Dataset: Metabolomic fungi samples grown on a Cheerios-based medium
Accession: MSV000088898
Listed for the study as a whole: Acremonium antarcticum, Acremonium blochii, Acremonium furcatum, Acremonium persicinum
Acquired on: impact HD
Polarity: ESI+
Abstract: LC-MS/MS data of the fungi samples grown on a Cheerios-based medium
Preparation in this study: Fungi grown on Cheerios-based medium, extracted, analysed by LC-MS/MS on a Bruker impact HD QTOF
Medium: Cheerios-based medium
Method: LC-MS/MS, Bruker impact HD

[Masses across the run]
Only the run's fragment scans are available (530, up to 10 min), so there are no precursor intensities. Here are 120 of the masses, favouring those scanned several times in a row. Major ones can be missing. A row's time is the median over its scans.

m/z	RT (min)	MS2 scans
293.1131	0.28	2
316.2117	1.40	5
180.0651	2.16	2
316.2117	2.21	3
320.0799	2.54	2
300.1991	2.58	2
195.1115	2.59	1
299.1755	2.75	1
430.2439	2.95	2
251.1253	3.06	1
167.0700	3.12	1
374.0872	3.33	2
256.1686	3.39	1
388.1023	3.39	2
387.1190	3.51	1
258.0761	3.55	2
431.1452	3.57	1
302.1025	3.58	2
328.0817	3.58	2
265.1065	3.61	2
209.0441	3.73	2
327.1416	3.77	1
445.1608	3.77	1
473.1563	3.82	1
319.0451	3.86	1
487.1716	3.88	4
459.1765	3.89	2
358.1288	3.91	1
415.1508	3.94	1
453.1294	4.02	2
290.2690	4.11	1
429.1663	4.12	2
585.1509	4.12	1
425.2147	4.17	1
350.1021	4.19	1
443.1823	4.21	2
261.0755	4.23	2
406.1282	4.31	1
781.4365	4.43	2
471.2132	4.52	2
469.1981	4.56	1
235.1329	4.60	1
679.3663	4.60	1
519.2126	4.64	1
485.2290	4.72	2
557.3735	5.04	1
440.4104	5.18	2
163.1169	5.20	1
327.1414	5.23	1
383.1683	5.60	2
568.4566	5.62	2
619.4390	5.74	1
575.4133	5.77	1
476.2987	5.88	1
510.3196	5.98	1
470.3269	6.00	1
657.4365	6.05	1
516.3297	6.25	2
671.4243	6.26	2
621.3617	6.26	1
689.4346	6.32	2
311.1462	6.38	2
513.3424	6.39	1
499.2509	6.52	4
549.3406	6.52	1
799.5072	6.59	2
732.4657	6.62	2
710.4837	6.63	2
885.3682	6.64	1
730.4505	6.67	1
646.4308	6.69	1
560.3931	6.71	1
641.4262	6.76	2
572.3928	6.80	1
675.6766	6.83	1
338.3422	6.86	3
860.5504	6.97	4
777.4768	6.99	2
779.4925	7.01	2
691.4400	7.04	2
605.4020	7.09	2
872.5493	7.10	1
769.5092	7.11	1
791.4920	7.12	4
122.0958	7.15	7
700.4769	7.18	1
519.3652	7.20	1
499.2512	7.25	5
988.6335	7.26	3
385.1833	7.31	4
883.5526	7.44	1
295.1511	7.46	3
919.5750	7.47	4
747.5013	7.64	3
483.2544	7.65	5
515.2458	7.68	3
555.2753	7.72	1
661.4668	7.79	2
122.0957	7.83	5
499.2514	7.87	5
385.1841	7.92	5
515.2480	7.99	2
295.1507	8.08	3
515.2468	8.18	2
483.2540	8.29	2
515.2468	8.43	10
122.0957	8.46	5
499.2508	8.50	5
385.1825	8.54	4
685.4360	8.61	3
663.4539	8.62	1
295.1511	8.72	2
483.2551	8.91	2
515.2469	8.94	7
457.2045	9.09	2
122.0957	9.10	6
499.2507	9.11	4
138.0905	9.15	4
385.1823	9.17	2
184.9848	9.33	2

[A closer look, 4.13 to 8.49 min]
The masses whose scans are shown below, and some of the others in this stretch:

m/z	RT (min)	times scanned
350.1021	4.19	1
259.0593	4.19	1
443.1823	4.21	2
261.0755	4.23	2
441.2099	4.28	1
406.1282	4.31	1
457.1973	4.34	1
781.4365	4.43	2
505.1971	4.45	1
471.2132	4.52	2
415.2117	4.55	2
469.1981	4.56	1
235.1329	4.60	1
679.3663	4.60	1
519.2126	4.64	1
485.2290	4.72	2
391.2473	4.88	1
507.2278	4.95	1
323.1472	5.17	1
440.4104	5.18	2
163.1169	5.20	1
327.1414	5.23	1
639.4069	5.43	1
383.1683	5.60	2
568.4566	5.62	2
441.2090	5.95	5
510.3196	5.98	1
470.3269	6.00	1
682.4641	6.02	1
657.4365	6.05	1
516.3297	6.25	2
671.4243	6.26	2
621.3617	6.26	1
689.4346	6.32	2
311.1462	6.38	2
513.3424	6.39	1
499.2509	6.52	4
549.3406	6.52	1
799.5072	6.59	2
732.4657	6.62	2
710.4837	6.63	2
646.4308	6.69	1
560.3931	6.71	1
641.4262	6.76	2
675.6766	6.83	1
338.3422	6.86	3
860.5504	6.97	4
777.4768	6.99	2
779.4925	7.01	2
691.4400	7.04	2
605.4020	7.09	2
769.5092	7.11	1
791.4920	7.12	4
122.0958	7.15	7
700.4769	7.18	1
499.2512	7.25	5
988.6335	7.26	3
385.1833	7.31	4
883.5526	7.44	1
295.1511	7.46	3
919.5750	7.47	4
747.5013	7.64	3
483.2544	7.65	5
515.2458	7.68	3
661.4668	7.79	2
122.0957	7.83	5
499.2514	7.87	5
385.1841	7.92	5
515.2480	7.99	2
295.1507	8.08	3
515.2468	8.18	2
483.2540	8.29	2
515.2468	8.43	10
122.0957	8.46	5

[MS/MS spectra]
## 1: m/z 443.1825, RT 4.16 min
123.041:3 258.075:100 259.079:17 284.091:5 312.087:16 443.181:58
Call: Ion formula probably C23H27N2O7+. Estimated probability 0.55.
Assigned peaks:
  m/z 258.075 C14H12NO4+ (C9H15NO3 lost)
  m/z 284.091 C16H14NO4+ (C7H13NO3 lost)
  m/z 312.087 C17H14NO5+ (C6H13NO2 lost)
  m/z 443.181 C23H27N2O7+ precursor

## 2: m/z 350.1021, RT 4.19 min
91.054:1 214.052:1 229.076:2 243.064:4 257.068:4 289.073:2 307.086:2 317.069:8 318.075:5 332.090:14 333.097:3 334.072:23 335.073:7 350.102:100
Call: Ion formula probably C20H16NO5+. Estimated probability 0.78.
Assigned peaks:
  m/z 91.054 C7H7+
  m/z 243.064 C14H11O4+ (C6H5NO lost)
  m/z 318.075 C19H12NO4+ (CH4O lost)
  m/z 332.090 C20H14NO4+ (H2O lost)
  m/z 334.072 C19H12NO5+ (CH4 lost)
  m/z 350.102 C20H16NO5+ precursor

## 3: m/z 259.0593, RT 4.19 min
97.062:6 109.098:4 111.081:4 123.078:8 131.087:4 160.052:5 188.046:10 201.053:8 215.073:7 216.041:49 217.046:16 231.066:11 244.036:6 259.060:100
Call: Likely formula C14H10O5 ([M+H]+, ion C14H11O5+). Estimated probability 0.74.
Assigned peaks:
  m/z 201.053 C12H9O3+ (C2H2O2 lost)
  m/z 231.066 C13H11O4+ (CO lost)
  m/z 259.060 C14H11O5+ precursor

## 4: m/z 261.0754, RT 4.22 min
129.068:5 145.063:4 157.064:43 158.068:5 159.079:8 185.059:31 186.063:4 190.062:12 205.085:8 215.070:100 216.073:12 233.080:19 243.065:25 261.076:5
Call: The ion is C14H13O5+. Estimated probability 1.00.
Assigned peaks:
  m/z 129.068 C10H9+ (C4H4O5 lost)
  m/z 145.063 C10H9O+ (C4H4O4 lost)
  m/z 157.064 C11H9O+ (C3H4O4 lost)
  m/z 159.079 C11H11O+ (C3H2O4 lost)
  m/z 185.059 C12H9O2+ (C2H4O3 lost)
  m/z 205.085 C12H13O3+ (C2O2 lost)
  m/z 215.070 C13H11O3+ (CH2O2 lost)
  m/z 233.080 C13H13O4+ (CO lost)
  m/z 243.065 C14H11O4+ (H2O lost)
  m/z 261.076 C14H13O5+ precursor

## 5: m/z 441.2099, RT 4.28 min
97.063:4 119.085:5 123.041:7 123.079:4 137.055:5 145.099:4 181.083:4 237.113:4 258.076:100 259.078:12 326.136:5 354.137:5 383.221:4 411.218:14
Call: Ion formula probably C20H34NaO9+. A better scan would help confirm this. Some main peaks are unassigned, so the spectrum may be mixed.

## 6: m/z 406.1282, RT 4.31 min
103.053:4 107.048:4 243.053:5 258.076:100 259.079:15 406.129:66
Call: Tentative formulas, best first: C15H24N3O8S+, score 0.09.

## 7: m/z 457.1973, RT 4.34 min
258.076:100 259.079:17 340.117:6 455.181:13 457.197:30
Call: Tentative formulas, best first: C24H29N2O7+, score 0.34.

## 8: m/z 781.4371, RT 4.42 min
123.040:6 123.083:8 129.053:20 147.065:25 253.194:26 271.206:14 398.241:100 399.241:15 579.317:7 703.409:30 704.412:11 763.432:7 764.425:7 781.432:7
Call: Likely formula C41H64O14 ([M+H]+, ion C41H65O14+). Estimated probability 0.72.
Assigned peaks:
  m/z 129.053 C6H9O3+
  m/z 147.065 C6H11O4+
  m/z 253.194 C19H25+
  m/z 271.206 C19H27O+
  m/z 579.317 C31H47O10+
  m/z 703.409 C39H59O11+ (C2H6O3 lost)
  m/z 781.432 C41H65O14+ precursor

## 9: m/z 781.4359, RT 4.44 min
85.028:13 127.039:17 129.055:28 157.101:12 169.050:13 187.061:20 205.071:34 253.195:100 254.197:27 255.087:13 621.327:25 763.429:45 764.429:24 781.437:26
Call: Likely formula C41H64O14 ([M+H]+, ion C41H65O14+). Estimated probability 0.94.
Assigned peaks:
  m/z 85.028 C4H5O2+
  m/z 127.039 C6H7O3+
  m/z 129.055 C6H9O3+
  m/z 157.101 C12H13+
  m/z 169.050 C8H9O4+
  m/z 187.061 C8H11O5+
  m/z 205.071 C8H13O6+
  m/z 253.195 C19H25+
  m/z 255.087 C12H15O6+
  m/z 621.327 C33H49O11+ (C8H16O3 lost)
  m/z 763.429 C41H63O13+ (H2O lost)
  m/z 781.437 C41H65O14+ precursor

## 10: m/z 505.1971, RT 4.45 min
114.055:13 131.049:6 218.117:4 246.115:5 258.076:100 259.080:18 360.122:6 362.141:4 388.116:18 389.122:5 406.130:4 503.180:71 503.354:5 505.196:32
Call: Ion formula probably C28H29N2O7+. Estimated probability 0.56.
Assigned peaks:
  m/z 114.055 C5H8NO2+
  m/z 131.049 C9H7O+
  m/z 218.117 C13H16NO2+
  m/z 258.076 C14H12NO4+
  m/z 360.122 C22H18NO4+ (C6H11NO3 lost)
  m/z 388.116 C23H18NO5+ (C5H11NO2 lost)
  m/z 505.196 C28H29N2O7+ precursor

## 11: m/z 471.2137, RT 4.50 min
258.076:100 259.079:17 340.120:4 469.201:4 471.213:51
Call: Ion formula probably C25H36KO6+. This ion alone may not settle the call. Some main peaks are unassigned, so the spectrum may be mixed.

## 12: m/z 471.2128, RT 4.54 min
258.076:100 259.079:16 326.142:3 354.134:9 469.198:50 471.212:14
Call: Tentative formulas, best first: C25H31N2O7+, score 0.22.

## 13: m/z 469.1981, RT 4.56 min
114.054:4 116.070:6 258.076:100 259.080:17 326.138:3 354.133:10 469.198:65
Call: Small ions: 116.070 C5H10NO2+. Tentative formulas, best first: C25H29N2O7+, score 0.19.

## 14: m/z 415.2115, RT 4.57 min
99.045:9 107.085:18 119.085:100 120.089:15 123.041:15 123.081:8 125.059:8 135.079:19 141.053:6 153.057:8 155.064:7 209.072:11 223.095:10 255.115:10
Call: Likely formula C24H30O6 ([M+H]+, ion C24H31O6+). Estimated probability 0.81.
Assigned peaks:
  m/z 107.085 C8H11+
  m/z 119.085 C9H11+
  m/z 123.081 C8H11O+
  m/z 125.059 C7H9O2+
  m/z 135.079 C9H11O+
  m/z 141.053 C7H9O3+
  m/z 223.095 C12H15O4+ (C12H16O2 lost)

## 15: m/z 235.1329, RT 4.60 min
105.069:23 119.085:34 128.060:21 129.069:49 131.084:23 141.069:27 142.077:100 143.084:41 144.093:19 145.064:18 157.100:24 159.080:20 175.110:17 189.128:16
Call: Likely formula C14H18O3 ([M+H]+, ion C14H19O3+). Estimated probability 0.80.
Chance of each structure for C14H18O3 [M+H]+:
  0.23 CC=C(C)C=C(C)c1oc(=O)cc(OC)c1C
  0.10 Phomenin B, CC=C(C)C=C(C)c1cc(OC)c(C)c(=O)o1
  0.67 none of these
Assigned peaks:
  m/z 105.069 C8H9+ (C6H10O3 lost)
  m/z 119.085 C9H11+ (C5H8O3 lost)
  m/z 129.069 C10H9+ (C4H10O3 lost)
  m/z 131.084 C10H11+ (C4H8O3 lost)
  m/z 141.069 C11H9+
  m/z 145.064 C10H9O+ (C4H10O2 lost)
  m/z 157.100 C12H13+ (C2H6O3 lost)
  m/z 159.080 C11H11O+ (C3H8O2 lost)
  m/z 175.110 C12H15O+ (C2H4O2 lost)
  m/z 189.128 C13H17O+ (CH2O2 lost)

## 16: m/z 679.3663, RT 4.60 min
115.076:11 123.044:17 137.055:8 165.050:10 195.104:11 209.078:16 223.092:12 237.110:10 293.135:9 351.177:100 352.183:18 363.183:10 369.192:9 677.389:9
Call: [2M+Na]+ of C17H28O6; probably CCCCCCCCCCC(C(=O)O)C1(C(=O)O)CCC(=O)O1 or a near isomer. This ion alone may not settle the call. Estimated probability 0.80.
Assigned peaks:
  m/z 115.076 C6H11O2+
  m/z 165.050 C7H10NaO3+
  m/z 223.092 C10H16NaO4+
  m/z 369.192 C19H29O7+

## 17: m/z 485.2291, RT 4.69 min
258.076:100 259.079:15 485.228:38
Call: Tentative formulas, best first: C26H33N2O7+, score 0.14.

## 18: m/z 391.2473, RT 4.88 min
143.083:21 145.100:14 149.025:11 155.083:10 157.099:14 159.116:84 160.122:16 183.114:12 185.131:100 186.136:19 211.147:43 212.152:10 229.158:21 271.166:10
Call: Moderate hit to Mevastatin, CCC(C)C(=O)OC1CCC=C2C=CC(C)C(CCC3CC(O)CC(=O)O3)C21; C23H34O5 as [M+H]+. The formula is firmer than the structure.
Assigned peaks:
  m/z 145.100 C11H13+
  m/z 157.099 C12H13+
  m/z 159.116 C12H15+
  m/z 185.131 C14H17+
  m/z 211.147 C16H19+ (C7H16O5 lost)
  m/z 229.158 C16H21O+ (C7H14O4 lost)

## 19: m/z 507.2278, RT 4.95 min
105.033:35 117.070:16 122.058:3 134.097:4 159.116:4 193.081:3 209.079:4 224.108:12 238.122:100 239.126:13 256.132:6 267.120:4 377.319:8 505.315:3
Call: Tentative: Asperphenamate (C32H30N2O4, [M+H]+), O=C(NC(COC(=O)C(Cc1ccccc1)NC(=O)c1ccccc1)Cc1ccccc1)c1ccccc1, or a close isomer.
Assigned peaks:
  m/z 105.033 C7H5O+
  m/z 117.070 C9H9+
  m/z 134.097 C9H12N+
  m/z 238.122 C16H16NO+
  m/z 256.132 C16H18NO2+

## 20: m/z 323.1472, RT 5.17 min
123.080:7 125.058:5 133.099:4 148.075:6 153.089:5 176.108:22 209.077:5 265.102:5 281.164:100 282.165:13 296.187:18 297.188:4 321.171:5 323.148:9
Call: Ion formula probably C15H24NaO6+. The call may need more than this one scan. Some main peaks are unassigned, so the spectrum may be mixed.

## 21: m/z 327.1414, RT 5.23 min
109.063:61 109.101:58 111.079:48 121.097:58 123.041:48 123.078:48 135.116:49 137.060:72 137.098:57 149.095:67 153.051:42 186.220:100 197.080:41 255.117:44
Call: Ion formula probably C14H24NaO7+. The call may need more than this one scan. Estimated probability 0.65.
Assigned peaks:
  m/z 109.063 C5H10NaO+
  m/z 109.101 C8H13+
  m/z 123.078 C6H12NaO+
  m/z 135.116 C10H15+ (C4H9NaO7 lost)
  m/z 149.095 C10H13O+
  m/z 153.051 C6H10NaO3+ (C8H14O4 lost)
  m/z 197.080 C10H13O4+

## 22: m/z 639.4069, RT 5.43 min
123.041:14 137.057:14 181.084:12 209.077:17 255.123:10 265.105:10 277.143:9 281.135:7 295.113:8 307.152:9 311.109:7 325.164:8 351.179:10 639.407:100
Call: Tentative formulas, best first: C33H60NaO10+, score 0.13.

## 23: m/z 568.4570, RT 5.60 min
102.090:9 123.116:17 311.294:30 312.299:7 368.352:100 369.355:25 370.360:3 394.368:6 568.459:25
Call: Likely formula C33H61NO6 ([M+H]+, ion C33H62NO6+). Estimated probability 0.85.
Chance of each structure for C33H61NO6 [M+H]+:
  0.21 CCCCCCCCCCCCCCCCCC(=O)OCCN1C(C)(C)CC(OC(=O)CCC(=O)O)CC1(C)C (in silico)
  0.79 none of these
Assigned peaks:
  m/z 102.090 C5H12NO+
  m/z 123.116 C9H15+
  m/z 311.294 C20H39O2+
  m/z 368.352 C23H46NO2+
  m/z 394.368 C25H48NO2+ (C8H14O4 lost)
  m/z 568.459 C33H62NO6+ precursor

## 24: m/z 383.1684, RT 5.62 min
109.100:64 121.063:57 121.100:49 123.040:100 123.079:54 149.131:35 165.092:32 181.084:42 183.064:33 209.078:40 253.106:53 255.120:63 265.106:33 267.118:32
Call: Ion formula probably C19H27O8+. A better scan would help confirm this. Estimated probability 0.80.
Assigned peaks:
  m/z 109.100 C8H13+
  m/z 121.100 C9H13+
  m/z 123.079 C8H11O+
  m/z 149.131 C11H17+
  m/z 165.092 C10H13O2+
  m/z 181.084 C10H13O3+
  m/z 183.064 C9H11O4+
  m/z 253.106 C13H17O5+ (C6H10O3 lost)
  m/z 255.120 C13H19O5+ (C6H8O3 lost)
  m/z 265.106 C14H17O5+ (C5H10O3 lost)

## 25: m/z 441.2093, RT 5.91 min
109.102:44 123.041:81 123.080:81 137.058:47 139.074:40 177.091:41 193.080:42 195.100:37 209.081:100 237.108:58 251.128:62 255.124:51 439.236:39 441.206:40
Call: Ion formula probably C20H34NaO9+. A better scan would help confirm this. Estimated probability 0.70.
Assigned peaks:
  m/z 123.080 C8H11O+
  m/z 139.074 C8H11O2+
  m/z 177.091 C11H13O2+
  m/z 195.100 C11H15O3+
  m/z 251.128 C14H19O4+
  m/z 441.206 C20H34NaO9+ precursor

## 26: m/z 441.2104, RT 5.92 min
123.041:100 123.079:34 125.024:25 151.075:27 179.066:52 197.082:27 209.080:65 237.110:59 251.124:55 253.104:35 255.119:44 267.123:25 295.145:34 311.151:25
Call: Likely formula C20H34O9 ([M+Na]+, ion C20H34NaO9+). A better scan would help confirm this. Estimated probability 0.71.
Assigned peaks:
  m/z 123.079 C6H12NaO+
  m/z 125.024 C6H5O3+
  m/z 151.075 C9H11O2+
  m/z 197.082 C10H13O4+
  m/z 251.124 C12H20NaO4+ (C8H14O5 lost)
  m/z 253.104 C11H18NaO5+ (C9H16O4 lost)
  m/z 255.119 C11H20NaO5+ (C9H14O4 lost)
  m/z 267.123 C14H19O5+

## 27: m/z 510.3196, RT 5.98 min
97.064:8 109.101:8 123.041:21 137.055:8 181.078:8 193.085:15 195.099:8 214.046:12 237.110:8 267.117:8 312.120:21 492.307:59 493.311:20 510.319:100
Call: Mass differences fit H2O to 492.307. Small ions: 109.101 C8H13+. Tentative formulas, best first: C26H44N3O7+, score 0.15.

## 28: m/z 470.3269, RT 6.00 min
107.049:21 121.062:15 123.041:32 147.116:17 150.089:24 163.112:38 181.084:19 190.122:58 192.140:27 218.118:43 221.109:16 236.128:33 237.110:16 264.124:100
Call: Likely formula C29H43NO4 ([M+H]+, ion C29H44NO4+). A better scan would help confirm this. Estimated probability 0.77.
Chance of each structure for C29H43NO4 [M+H]+:
  0.14 CCC(C)C1OC(=O)C(Cc2ccccc2)NC(=O)C(C)CC(C)=CC(C)C(O)C(C)=CC1C
  0.86 none of these
Assigned peaks:
  m/z 107.049 C7H7O+
  m/z 147.116 C11H15+
  m/z 163.112 C11H15O+
  m/z 181.084 C10H13O3+
  m/z 190.122 C12H16NO+
  m/z 218.118 C13H16NO2+
  m/z 236.128 C13H18NO3+

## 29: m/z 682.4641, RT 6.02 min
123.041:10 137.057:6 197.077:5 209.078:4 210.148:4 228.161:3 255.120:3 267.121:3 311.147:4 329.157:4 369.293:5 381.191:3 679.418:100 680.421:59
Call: Ion formula probably C36H64N3O9+. A better scan would help confirm this. Some main peaks are unassigned, so the spectrum may be mixed.

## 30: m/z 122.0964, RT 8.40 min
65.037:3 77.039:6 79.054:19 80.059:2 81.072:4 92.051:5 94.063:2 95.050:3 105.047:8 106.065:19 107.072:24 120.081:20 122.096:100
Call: Likely formula C8H11N ([M+H]+, ion C8H12N+). Estimated probability 0.89.
Chance of each structure for C8H11N [M+H]+:
  0.21 2,4,6-Trimethylpyridine, Cc1cc(C)nc(C)c1
  0.04 3,5-Xylidine, Cc1cc(C)cc(N)c1
  0.03 2,3-Xylidine, Cc1cccc(N)c1C
  0.03 2,4-Dimethylaniline, Cc1ccc(N)c(C)c1
  0.69 none of these
Assigned peaks:
  m/z 77.039 C6H5+ (C2H7N lost)
  m/z 79.054 C6H7+ (C2H5N lost)
  m/z 106.065 C7H8N+ (CH4 lost)
  m/z 122.096 C8H12N+ precursor

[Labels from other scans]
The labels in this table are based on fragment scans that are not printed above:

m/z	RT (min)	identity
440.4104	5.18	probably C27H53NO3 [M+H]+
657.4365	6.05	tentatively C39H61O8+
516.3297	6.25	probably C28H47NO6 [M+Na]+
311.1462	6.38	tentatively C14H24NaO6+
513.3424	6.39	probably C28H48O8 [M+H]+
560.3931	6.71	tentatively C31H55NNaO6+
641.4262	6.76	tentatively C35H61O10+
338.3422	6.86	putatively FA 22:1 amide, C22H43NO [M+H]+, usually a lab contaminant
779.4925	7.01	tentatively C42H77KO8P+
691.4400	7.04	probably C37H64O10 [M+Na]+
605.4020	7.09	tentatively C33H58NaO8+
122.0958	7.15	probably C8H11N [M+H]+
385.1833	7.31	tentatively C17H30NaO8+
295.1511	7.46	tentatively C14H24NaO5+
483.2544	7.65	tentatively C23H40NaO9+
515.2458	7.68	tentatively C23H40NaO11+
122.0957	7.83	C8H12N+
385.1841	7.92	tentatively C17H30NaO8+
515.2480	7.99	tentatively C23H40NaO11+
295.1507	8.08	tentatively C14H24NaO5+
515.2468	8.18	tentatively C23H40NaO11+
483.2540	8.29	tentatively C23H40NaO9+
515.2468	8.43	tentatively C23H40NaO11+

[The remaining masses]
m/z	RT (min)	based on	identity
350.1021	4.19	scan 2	tentatively C20H16NO5+
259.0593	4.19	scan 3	probably C14H10O5 [M+H]+
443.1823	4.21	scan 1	tentatively C23H27N2O7+
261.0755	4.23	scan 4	C14H13O5+
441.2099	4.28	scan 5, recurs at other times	tentatively C20H34NaO9+ (the spectrum may be mixed) (perhaps background, or a peak's tail)
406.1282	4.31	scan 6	unassigned
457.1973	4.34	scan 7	unassigned
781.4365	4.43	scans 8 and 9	probably C41H64O14 [M+H]+
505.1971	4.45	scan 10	tentatively C28H29N2O7+
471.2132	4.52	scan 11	tentatively C25H36KO6+ (the spectrum may be mixed)
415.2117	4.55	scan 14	probably C24H30O6 [M+H]+
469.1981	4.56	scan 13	unassigned
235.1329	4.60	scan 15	probably C14H18O3 [M+H]+
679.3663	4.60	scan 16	likely CCCCCCCCCCC(C(=O)O)C1(C(=O)O)CCC(=O)O1 or an isomer, C17H28O6 [2M+Na]+
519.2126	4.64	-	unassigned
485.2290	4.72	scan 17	unassigned
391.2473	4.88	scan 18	tentatively Mevastatin or an isomer, C23H34O5 [M+H]+
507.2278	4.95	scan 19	tentatively Asperphenamate or an isomer, C32H30N2O4 [M+H]+
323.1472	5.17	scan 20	tentatively C15H24NaO6+ (the spectrum may be mixed)
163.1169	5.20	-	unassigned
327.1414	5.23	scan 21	tentatively C14H24NaO7+
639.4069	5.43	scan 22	unassigned
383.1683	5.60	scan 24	tentatively C19H27O8+
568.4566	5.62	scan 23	probably C33H61NO6 [M+H]+
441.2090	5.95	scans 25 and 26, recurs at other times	probably C20H34O9 [M+Na]+ (perhaps background, or a peak's tail)
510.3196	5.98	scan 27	unassigned
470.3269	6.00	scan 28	probably C29H43NO4 [M+H]+
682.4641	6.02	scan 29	tentatively C36H64N3O9+ (the spectrum may be mixed)
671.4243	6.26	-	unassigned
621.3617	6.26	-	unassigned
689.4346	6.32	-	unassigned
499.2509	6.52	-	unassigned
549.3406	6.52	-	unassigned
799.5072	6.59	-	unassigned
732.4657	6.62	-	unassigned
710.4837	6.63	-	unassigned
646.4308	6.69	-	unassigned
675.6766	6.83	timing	probably [2M+H]+ of the molecule that gives 338.3422 (putatively FA 22:1 amide), usually a lab contaminant
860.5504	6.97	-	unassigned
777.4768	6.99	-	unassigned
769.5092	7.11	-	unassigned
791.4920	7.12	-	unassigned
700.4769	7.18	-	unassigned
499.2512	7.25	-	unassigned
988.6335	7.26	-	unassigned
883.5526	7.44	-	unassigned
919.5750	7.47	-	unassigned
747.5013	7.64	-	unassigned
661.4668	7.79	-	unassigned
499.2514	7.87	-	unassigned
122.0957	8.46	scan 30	probably C8H11N [M+H]+

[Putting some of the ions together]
- At 6.86 min, 2 masses probably come from one molecule, putatively FA 22:1 amide (C22H43NO), usually a lab contaminant: 338.3422 [M+H]+ and 675.6766 [2M+H]+.